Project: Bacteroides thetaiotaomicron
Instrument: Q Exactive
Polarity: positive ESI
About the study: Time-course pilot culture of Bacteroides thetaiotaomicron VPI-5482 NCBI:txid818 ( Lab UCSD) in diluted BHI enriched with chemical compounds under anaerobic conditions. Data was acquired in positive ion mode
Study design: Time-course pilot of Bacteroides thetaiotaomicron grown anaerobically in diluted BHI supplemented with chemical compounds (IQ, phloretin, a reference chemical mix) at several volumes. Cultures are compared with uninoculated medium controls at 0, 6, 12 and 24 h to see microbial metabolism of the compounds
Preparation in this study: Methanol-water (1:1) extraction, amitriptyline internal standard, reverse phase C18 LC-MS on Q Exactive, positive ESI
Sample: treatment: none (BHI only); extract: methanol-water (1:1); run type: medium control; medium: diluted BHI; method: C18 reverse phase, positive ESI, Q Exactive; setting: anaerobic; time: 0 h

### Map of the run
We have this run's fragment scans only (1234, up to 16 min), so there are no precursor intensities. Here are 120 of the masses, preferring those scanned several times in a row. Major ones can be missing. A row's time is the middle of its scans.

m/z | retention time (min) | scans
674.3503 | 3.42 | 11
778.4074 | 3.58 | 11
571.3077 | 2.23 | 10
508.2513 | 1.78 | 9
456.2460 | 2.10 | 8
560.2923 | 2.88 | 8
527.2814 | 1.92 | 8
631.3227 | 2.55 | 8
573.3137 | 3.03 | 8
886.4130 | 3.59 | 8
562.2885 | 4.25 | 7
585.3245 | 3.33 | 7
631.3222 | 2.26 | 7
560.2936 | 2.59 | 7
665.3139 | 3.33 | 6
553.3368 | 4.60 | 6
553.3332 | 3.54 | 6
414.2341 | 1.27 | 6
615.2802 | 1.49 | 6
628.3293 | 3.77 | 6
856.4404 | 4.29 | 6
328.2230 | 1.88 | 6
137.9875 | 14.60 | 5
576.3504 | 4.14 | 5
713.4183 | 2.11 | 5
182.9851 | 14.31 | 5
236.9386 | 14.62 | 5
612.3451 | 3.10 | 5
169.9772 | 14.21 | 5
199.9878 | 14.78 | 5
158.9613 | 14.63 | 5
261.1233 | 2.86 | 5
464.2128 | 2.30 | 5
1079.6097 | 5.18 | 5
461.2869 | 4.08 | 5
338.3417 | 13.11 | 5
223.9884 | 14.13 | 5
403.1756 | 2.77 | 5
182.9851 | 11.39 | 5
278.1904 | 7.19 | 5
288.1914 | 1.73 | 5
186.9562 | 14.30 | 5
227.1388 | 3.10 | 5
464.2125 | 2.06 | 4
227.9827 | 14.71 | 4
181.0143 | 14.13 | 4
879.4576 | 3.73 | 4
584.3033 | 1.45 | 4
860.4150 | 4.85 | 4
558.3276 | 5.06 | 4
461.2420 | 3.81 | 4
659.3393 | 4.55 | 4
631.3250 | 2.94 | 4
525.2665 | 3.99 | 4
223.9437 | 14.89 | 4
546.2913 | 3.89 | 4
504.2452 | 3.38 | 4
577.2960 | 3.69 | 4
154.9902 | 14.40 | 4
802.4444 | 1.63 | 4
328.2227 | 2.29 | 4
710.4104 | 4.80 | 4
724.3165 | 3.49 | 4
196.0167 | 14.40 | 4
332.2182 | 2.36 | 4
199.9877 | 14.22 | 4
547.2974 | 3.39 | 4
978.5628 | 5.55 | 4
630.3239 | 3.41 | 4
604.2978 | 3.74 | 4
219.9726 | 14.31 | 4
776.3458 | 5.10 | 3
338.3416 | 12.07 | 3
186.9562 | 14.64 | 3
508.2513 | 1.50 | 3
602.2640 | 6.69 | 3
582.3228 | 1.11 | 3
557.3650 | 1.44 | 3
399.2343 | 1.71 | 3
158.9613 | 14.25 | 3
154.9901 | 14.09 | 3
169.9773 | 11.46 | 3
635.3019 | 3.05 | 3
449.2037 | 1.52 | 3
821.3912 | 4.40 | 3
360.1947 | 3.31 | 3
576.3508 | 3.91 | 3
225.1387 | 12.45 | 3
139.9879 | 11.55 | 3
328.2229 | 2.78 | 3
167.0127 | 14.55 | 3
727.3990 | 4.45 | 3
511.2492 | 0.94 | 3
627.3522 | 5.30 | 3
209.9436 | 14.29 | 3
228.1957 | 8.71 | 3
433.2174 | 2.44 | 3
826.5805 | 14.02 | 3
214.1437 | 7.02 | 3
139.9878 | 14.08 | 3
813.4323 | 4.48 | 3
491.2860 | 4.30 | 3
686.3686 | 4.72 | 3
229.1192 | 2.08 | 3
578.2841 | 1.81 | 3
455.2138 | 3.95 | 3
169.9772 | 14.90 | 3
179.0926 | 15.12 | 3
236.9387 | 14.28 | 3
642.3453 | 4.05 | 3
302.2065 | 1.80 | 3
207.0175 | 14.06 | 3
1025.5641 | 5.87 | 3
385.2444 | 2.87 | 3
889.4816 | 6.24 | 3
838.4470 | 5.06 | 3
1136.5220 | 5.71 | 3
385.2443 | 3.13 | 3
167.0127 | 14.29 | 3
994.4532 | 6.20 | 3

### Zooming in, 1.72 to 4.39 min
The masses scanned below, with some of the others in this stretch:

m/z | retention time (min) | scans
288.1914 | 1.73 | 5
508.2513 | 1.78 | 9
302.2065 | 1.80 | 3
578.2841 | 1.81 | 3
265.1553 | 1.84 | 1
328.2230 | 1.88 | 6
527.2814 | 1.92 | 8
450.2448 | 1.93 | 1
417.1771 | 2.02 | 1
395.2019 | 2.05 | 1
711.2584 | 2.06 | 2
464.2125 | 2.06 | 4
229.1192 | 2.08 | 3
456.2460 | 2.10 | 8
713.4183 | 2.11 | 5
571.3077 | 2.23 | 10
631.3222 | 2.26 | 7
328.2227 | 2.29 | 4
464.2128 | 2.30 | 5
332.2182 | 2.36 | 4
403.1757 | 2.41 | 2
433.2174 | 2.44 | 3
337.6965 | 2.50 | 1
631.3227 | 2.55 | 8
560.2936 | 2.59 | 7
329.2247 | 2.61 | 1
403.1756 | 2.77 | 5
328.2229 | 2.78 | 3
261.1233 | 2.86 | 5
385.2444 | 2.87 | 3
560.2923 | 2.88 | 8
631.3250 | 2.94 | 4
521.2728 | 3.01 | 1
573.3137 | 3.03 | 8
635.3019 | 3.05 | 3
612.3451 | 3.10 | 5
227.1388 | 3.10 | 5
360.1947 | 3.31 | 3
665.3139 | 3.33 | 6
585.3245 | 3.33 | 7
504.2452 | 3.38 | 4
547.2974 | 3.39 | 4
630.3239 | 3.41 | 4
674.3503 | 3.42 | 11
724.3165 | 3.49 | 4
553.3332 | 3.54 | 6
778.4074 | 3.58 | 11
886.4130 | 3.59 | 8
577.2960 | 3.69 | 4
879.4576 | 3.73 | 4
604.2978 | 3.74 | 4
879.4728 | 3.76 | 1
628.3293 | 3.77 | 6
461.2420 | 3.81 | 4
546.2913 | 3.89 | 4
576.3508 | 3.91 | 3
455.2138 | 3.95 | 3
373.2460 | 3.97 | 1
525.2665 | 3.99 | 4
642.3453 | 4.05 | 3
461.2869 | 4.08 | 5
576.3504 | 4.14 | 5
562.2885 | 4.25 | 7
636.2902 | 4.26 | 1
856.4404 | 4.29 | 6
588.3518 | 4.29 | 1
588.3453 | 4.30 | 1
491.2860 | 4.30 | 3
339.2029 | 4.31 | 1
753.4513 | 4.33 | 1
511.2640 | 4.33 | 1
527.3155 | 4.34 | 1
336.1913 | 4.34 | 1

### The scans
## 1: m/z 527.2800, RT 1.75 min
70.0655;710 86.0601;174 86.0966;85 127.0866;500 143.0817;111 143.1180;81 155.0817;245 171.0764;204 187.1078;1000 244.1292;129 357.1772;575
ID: Ion C23H39N6O8+, likely [M+H]+ of C23H38N6O8; structure open. Confidence 0.87.
Fragment ions:
70.0655 = C4H8N+
86.0601 = C4H8NO+
86.0966 = C5H12N+
127.0866 = C6H11N2O+
143.0817 = C6H11N2O2+
143.1180 = C7H15N2O+
155.0817 = C7H11N2O2+
171.0764 = C7H11N2O3+
187.1078 = C8H15N2O3+
244.1292 = C10H18N3O4+
357.1772 = C15H25N4O6+

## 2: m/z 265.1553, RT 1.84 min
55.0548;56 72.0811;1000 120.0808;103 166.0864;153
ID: Likely Valylphenylalanine, CC(C)C(N)C(=O)NC(Cc1ccccc1)C(=O)O or a close isomer (C14H20N2O3, [M+H]+). Confidence 0.77.
Fragment ions:
55.0548 = C4H7+
72.0811 = C4H10N+
120.0808 = C8H10N+
166.0864 = C9H12NO2+

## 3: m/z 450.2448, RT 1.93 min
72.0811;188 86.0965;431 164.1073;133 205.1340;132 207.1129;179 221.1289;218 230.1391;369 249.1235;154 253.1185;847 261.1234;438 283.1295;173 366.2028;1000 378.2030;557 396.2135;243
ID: Probably not a sample metabolite as such: magnesium adduct ion, MgC18H39N4O5Cl+. Confidence 0.74.

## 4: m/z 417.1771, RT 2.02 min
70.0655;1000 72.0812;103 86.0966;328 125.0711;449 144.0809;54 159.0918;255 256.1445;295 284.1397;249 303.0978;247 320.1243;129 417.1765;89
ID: Likely O=C(O)CC(NC(=O)C(Cc1c[nH]c2ccccc12)NC(=O)C1CCCN1)C(=O)O or a close isomer (C20H24N4O6, [M+H]+). Confidence 0.73. Class: Peptidomimetics.
Fragment ions:
70.0655 = C4H8N+
72.0812 = C4H10N+
86.0966 = C5H12N+
125.0711 = C6H9N2O+
144.0809 = C10H10N+
159.0918 = C10H11N2+
256.1445 = C15H18N3O+
284.1397 = C16H18N3O2+
303.0978 = C15H15N2O5+
320.1243 = C15H18N3O5+
417.1765 = precursor

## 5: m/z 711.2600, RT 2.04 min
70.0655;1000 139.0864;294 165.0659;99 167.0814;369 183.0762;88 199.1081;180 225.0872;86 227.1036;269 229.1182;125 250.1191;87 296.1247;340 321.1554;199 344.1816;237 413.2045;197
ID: By mass alone: 70.0655 C4H8N+. Formula candidates: C32H43N2O16+ 0.09. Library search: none.

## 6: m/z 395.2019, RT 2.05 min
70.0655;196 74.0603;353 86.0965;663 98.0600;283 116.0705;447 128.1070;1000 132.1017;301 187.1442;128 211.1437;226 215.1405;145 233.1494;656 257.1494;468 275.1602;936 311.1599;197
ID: Tentative composition C16H31N2O9+. Confidence 0.64.
Fragment ions:
70.0655 = C4H8N+
74.0603 = C3H8NO+
86.0965 = C5H12N+
98.0600 = C5H8NO+
116.0705 = C5H10NO2+
128.1070 = C7H14NO+
132.1017 = C6H14NO2+
187.1442 = C9H19N2O2+
211.1437 = C11H19N2O2+
215.1405 = C10H19N2O3+
233.1494 = C10H21N2O4+
257.1494 = C12H21N2O4+
275.1602 = C12H23N2O5+
311.1599 = C15H23N2O5+

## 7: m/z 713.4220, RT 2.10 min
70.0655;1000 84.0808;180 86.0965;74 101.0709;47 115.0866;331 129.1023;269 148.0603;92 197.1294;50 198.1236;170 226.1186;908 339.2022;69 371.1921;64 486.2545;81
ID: Ion C32H57N8O10+, likely [M+H]+ of C32H56N8O10; structure open. Confidence 0.85. Class: Carboxylic acids and derivatives.
Fragment ions:
70.0655 = C4H8N+
84.0808 = C5H10N+
86.0965 = C5H12N+
101.0709 = C4H9N2O+
115.0866 = C5H11N2O+
129.1023 = C6H13N2O+
148.0603 = C5H10NO4+
197.1294 = C10H17N2O2+
198.1236 = C9H16N3O2+
226.1186 = C10H16N3O3+

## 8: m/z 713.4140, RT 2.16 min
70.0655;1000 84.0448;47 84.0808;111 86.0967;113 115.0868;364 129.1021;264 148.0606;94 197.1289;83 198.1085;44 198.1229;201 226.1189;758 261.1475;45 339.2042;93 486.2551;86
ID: Ion C32H57N8O10+, likely [M+H]+ of C32H56N8O10; structure open. Confidence 0.85. Class: Carboxylic acids and derivatives.
Fragment ions:
70.0655 = C4H8N+
84.0448 = C4H6NO+
84.0808 = C5H10N+
86.0967 = C5H12N+
115.0868 = C5H11N2O+
129.1021 = C6H13N2O+
197.1289 = C10H17N2O2+
198.1229 = C9H16N3O2+
226.1189 = C10H16N3O3+

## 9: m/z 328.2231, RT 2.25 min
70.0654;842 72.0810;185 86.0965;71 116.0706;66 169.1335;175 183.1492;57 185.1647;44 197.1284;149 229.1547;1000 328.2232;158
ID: Tentatively Diprotin B, CC(C)CC(NC(=O)C1CCCN1C(=O)C(N)C(C)C)C(=O)O or a related isomer (C16H29N3O4, [M+H]+). Confidence 0.52. Class: Carboxylic acids and derivatives.
Fragment ions:
70.0654 = C4H8N+
72.0810 = C4H10N+
86.0965 = C5H12N+
116.0706 = C5H10NO2+
169.1335 = C9H17N2O+
183.1492 = C10H19N2O+
185.1647 = C10H21N2O+
197.1284 = C10H17N2O2+
229.1547 = C11H21N2O3+
328.2232 = precursor
Chance of each structure for C16H29N3O4 [M+H]+:
Diprotin B, CC(C)CC(NC(=O)C1CCCN1C(=O)C(N)C(C)C)C(=O)O, p=30%
CCC(C)C(NC(=O)C1CCCN1C(=O)C(N)C(C)C)C(=O)O, p=11%
not listed, p=59%

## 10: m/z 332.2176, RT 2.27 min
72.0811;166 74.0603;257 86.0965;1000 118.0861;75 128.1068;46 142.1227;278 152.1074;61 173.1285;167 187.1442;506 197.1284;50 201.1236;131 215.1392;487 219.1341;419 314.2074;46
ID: Tentatively Ile-Thr-Val, CCC(C)C(N)C(=O)NC(C(=O)NC(C(=O)O)C(C)C)C(C)O or a related isomer (C15H29N3O5, [M+H]+). Confidence 0.52. Class: Polypeptides.
Fragment ions:
72.0811 = C4H10N+
74.0603 = C3H8NO+
86.0965 = C5H12N+
118.0861 = C5H12NO2+
128.1068 = C7H14NO+
142.1227 = C8H16NO+
152.1074 = C9H14NO+
173.1285 = C8H17N2O2+
187.1442 = C9H19N2O2+
197.1284 = C10H17N2O2+
201.1236 = C9H17N2O3+
215.1392 = C10H19N2O3+
219.1341 = C9H19N2O4+
314.2074 = C15H28N3O4+
Chance of each structure for C15H29N3O5 [M+H]+:
Ile-Thr-Val, CCC(C)C(N)C(=O)NC(C(=O)NC(C(=O)O)C(C)C)C(C)O, p=41%
Leu-Thr-Val, CC(C)CC(N)C(=O)NC(C(=O)NC(C(=O)O)C(C)C)C(C)O, p=7%
not listed, p=52%

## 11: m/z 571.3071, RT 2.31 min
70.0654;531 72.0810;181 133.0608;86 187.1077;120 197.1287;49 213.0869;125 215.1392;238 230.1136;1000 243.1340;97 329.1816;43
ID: Tentative composition C25H43N6O9+. The call may need more than this one scan. Confidence 0.60.
Fragment ions:
70.0654 = C4H8N+
72.0810 = C4H10N+
133.0608 = C4H9N2O3+
187.1077 = C8H15N2O3+
197.1287 = C10H17N2O2+
215.1392 = C10H19N2O3+
230.1136 = C9H16N3O4+

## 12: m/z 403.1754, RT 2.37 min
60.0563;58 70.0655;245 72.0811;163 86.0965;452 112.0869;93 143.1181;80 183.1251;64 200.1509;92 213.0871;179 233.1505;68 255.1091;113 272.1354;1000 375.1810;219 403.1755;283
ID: Tentative composition C15H27N6O5S+. Confidence 0.64.
Fragment ions:
70.0655 = C4H8N+
72.0811 = C4H10N+
86.0965 = C5H12N+
112.0869 = C5H10N3+
143.1181 = C7H15N2O+
183.1251 = C8H15N4O+
200.1509 = C8H18N5O+
255.1091 = C10H15N4O4+
272.1354 = C10H18N5O4+
375.1810 = C14H27N6O4S+
403.1755 = precursor
Chance of each structure for C15H28N6O6S [M+H-H2O]+:
Arg-Asp-Met, CSCCC(NC(=O)C(CC(=O)O)NC(=O)C(N)CCCN=C(N)N)C(=O)O, p=47%
not listed, p=53%

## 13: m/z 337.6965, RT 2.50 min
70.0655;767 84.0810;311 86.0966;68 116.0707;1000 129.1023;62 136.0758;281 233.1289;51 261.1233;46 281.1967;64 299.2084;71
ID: By mass alone: 116.0707 C5H10NO2+, 86.0966 C5H12N+, 84.0810 C5H10N+, 70.0655 C4H8N+. Formula: undetermined. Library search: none.

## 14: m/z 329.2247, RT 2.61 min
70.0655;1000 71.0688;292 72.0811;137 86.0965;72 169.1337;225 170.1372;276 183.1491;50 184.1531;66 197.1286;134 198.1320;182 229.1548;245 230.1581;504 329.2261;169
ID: By mass alone: 86.0965 C5H12N+, 72.0811 C4H10N+, 70.0655 C4H8N+. Formula: undetermined. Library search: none.

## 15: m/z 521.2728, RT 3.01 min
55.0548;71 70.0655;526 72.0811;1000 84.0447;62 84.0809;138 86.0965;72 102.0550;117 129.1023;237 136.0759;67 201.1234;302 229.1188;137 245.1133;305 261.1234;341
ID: Tentative composition C22H38N6NaO7+. Another ion of the same compound would help confirm this. Confidence 0.62.
Fragment ions:
55.0548 = C4H7+
70.0655 = C4H8N+
72.0811 = C4H10N+
84.0447 = C4H6NO+
84.0809 = C5H10N+
86.0965 = C5H12N+
102.0550 = C4H8NO2+
129.1023 = C6H13N2O+
136.0759 = C8H10NO+

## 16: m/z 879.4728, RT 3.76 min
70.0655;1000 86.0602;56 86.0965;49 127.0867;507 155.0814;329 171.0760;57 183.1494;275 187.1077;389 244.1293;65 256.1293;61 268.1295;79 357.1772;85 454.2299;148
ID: By mass alone: 86.0602 C4H8NO+, 70.0655 C4H8N+. Formula: undetermined. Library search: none.

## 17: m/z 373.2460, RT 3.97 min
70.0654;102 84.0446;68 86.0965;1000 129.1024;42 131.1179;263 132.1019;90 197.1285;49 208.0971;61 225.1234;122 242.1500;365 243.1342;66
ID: Tentatively Gln-Leu-Ile, CCC(C)C(NC(=O)C(CC(C)C)NC(=O)C(N)CCC(N)=O)C(=O)O or a related isomer (C17H32N4O5, [M+H]+). Confidence 0.51.
Fragment ions:
70.0654 = C4H8N+
84.0446 = C4H6NO+
86.0965 = C5H12N+
129.1024 = C6H13N2O+
131.1179 = C6H15N2O+
132.1019 = C6H14NO2+
197.1285 = C10H17N2O2+
225.1234 = C11H17N2O3+
242.1500 = C11H20N3O3+
243.1342 = C11H19N2O4+

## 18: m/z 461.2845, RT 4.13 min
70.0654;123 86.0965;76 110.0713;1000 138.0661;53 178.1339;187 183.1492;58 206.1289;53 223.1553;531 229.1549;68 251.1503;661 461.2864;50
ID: By mass alone: 86.0965 C5H12N+, 70.0654 C4H8N+. Formula: undetermined. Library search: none.

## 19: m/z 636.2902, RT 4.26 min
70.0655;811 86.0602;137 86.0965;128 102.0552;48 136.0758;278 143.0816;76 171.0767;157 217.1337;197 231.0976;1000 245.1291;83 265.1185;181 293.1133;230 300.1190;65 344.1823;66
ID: Ion C29H42N5O11+, likely [M+H]+ of C29H41N5O11; structure open. This scan alone may not settle the call. Confidence 0.73.
Fragment ions:
70.0655 = C4H8N+
86.0602 = C4H8NO+
86.0965 = C5H12N+
102.0552 = C4H8NO2+
136.0758 = C8H10NO+
143.0816 = C6H11N2O2+
171.0767 = C7H11N2O3+
217.1337 = C13H17N2O+
231.0976 = C9H15N2O5+
245.1291 = C14H17N2O2+
265.1185 = C13H17N2O4+
293.1133 = C14H17N2O5+
300.1190 = C12H18N3O6+
344.1823 = C15H26N3O6+

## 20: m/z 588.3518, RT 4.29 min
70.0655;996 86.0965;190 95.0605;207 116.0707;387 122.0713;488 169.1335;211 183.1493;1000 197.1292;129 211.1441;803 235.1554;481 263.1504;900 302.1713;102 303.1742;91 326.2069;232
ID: Tentative composition C29H46N7O6+. This scan alone may not settle the call. Confidence 0.71.
Fragment ions:
70.0655 = C4H8N+
86.0965 = C5H12N+
95.0605 = C5H7N2+
116.0707 = C5H10NO2+
122.0713 = C6H8N3+
169.1335 = C9H17N2O+
183.1493 = C10H19N2O+
197.1292 = C10H17N2O2+
211.1441 = C11H19N2O2+
303.1742 = C22H23O+

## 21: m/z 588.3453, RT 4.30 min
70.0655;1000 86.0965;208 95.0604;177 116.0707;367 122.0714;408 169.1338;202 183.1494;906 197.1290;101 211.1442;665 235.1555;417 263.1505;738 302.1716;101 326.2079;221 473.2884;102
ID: Ion C29H46N7O6+, likely [M+H]+ of C29H45N7O6; structure open. Confidence 0.70.
Fragment ions:
70.0655 = C4H8N+
86.0965 = C5H12N+
95.0604 = C5H7N2+
116.0707 = C5H10NO2+
122.0714 = C6H8N3+
169.1338 = C9H17N2O+
183.1494 = C10H19N2O+
197.1290 = C10H17N2O2+
211.1442 = C11H19N2O2+

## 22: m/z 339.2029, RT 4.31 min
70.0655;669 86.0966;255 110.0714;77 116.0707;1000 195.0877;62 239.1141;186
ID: By mass alone: 116.0707 C5H10NO2+, 86.0966 C5H12N+, 70.0655 C4H8N+. Formula candidates: C16H27N4O4+ 0.17. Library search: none.

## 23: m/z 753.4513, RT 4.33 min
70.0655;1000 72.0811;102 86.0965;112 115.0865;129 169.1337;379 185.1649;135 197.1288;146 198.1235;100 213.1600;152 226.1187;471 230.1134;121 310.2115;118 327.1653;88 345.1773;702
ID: By mass alone: 115.0865 C5H11N2O+, 86.0965 C5H12N+, 72.0811 C4H10N+, 70.0655 C4H8N+. Formula: undetermined. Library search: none.

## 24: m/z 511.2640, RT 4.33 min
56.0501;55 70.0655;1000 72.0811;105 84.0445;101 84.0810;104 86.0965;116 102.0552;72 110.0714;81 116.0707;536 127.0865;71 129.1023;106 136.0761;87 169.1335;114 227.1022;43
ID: By mass alone: 116.0707 C5H10NO2+, 102.0552 C4H8NO2+, 86.0965 C5H12N+, 84.0810 C5H10N+, 84.0445 C4H6NO+, 72.0811 C4H10N+, 70.0655 C4H8N+, 56.0501 C3H6N+. Formula candidates: C25H39N2O9+ 0.08. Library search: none.

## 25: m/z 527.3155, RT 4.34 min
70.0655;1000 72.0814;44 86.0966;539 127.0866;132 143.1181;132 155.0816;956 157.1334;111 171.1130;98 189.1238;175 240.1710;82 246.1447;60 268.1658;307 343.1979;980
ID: Ion C24H43N6O7+, likely [M+H]+ of C24H42N6O7; structure open. Confidence 0.84. Class: Polypeptides.
Fragment ions:
70.0655 = C4H8N+
72.0814 = C4H10N+
86.0966 = C5H12N+
127.0866 = C6H11N2O+
143.1181 = C7H15N2O+
155.0816 = C7H11N2O2+
157.1334 = C8H17N2O+
171.1130 = C8H15N2O2+
189.1238 = C8H17N2O3+
240.1710 = C12H22N3O2+
246.1447 = C10H20N3O4+
268.1658 = C13H22N3O3+
343.1979 = C15H27N4O5+

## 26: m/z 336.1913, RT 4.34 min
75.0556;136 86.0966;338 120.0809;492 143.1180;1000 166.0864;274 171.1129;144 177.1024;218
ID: Tentatively Gly-Leu-Phe, CC(C)CC(NC(=O)CN)C(=O)NC(Cc1ccccc1)C(=O)O or a related isomer (C17H25N3O4, [M+H]+). Confidence 0.52.
Fragment ions:
75.0556 = C2H7N2O+
86.0966 = C5H12N+
120.0809 = C8H10N+
143.1180 = C7H15N2O+
166.0864 = C9H12NO2+
171.1129 = C8H15N2O2+
177.1024 = C10H13N2O+
Chance of each structure for C17H25N3O4 [M+H]+:
Gly-Leu-Phe, CC(C)CC(NC(=O)CN)C(=O)NC(Cc1ccccc1)C(=O)O, p=29%
Gly-Phe-Leu, CC(C)CC(NC(=O)C(Cc1ccccc1)NC(=O)CN)C(=O)O, p=5%
Gly-Phe-Ile, CCC(C)C(NC(=O)C(Cc1ccccc1)NC(=O)CN)C(=O)O, p=5%
Gly-Ile-Phe, CCC(C)C(NC(=O)CN)C(=O)NC(Cc1ccccc1)C(=O)O, p=5%
not listed, p=56%

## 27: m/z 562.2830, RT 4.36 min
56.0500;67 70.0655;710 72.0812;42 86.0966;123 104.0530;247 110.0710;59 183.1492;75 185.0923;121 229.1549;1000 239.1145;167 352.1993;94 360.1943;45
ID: By mass alone: 86.0966 C5H12N+, 70.0655 C4H8N+, 56.0500 C3H6N+. Formula: undetermined. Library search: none.

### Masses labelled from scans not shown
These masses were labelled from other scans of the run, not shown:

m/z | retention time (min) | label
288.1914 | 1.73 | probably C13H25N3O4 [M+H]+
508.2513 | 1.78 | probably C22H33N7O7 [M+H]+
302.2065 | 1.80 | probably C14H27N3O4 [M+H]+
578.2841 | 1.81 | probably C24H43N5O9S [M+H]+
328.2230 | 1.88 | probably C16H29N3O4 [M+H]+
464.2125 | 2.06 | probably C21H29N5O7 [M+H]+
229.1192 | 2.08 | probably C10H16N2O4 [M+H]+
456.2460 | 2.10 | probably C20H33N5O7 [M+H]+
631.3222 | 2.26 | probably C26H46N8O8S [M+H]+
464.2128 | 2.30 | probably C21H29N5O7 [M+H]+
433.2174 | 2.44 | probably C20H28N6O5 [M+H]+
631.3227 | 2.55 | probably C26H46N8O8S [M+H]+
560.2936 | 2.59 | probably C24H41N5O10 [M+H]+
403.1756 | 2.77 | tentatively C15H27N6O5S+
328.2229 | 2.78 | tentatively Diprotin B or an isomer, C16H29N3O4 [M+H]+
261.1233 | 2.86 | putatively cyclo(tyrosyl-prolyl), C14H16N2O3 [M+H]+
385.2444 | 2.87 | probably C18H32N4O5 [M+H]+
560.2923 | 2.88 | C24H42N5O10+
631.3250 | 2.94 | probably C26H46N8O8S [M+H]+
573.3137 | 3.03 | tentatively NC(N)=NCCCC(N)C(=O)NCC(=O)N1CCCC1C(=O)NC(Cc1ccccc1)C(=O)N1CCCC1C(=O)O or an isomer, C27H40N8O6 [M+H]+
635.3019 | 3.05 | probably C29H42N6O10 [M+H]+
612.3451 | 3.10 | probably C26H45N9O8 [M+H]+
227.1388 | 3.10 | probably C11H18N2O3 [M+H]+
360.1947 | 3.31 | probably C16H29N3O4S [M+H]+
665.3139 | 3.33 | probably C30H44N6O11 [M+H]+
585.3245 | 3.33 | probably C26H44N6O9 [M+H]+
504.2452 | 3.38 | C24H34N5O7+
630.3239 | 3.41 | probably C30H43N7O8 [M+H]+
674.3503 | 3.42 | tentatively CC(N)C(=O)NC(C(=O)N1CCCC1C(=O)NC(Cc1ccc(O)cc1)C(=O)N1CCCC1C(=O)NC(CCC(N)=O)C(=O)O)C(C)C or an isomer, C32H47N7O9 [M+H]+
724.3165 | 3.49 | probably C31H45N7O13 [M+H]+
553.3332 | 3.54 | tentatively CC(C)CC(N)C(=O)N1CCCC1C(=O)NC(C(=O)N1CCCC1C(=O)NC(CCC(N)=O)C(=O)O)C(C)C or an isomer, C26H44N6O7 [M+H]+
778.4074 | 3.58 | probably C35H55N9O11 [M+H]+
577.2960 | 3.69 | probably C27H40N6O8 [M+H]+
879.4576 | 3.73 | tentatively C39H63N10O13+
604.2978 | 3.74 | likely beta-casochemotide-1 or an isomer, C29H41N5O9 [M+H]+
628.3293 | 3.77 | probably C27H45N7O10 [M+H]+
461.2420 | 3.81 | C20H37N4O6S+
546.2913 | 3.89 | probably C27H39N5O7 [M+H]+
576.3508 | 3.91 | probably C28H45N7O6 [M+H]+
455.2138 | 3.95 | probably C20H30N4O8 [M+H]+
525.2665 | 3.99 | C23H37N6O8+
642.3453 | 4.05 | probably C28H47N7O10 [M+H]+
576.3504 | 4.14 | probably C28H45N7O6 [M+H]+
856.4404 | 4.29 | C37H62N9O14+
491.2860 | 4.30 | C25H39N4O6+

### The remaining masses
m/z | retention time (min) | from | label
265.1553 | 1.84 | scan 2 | likely Valylphenylalanine or an isomer, C14H20N2O3 [M+H]+
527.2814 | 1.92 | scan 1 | probably C23H38N6O8 [M+H]+
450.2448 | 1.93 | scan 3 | probably a magnesium adduct ion
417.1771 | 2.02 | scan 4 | likely O=C(O)CC(NC(=O)C(Cc1c[nH]c2ccccc12)NC(=O)C1CCCN1)C(=O)O or an isomer, C20H24N4O6 [M+H]+
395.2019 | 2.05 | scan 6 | tentatively C16H31N2O9+
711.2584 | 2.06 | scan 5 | no label
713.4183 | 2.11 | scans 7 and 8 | probably C32H56N8O10 [M+H]+
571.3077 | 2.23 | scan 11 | tentatively C25H43N6O9+
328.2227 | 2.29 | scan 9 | tentatively Diprotin B or an isomer, C16H29N3O4 [M+H]+
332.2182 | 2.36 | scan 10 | tentatively Ile-Thr-Val or an isomer, C15H29N3O5 [M+H]+
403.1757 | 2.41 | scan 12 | tentatively C15H27N6O5S+
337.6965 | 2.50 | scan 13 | no label
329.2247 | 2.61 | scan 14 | no label
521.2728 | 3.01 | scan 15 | tentatively C22H38N6NaO7+
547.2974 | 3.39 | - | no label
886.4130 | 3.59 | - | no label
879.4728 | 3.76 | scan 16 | no label
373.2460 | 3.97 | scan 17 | tentatively Gln-Leu-Ile or an isomer, C17H32N4O5 [M+H]+
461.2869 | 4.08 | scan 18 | no label
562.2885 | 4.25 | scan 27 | no label
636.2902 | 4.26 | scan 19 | probably C29H41N5O11 [M+H]+
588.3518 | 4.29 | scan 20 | tentatively C29H46N7O6+
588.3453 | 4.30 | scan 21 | probably C29H45N7O6 [M+H]+
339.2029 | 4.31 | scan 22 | no label
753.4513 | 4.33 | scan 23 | no label
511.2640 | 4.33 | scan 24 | no label
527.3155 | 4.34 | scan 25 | probably C24H42N6O7 [M+H]+
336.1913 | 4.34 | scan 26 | tentatively Gly-Leu-Phe or an isomer, C17H25N3O4 [M+H]+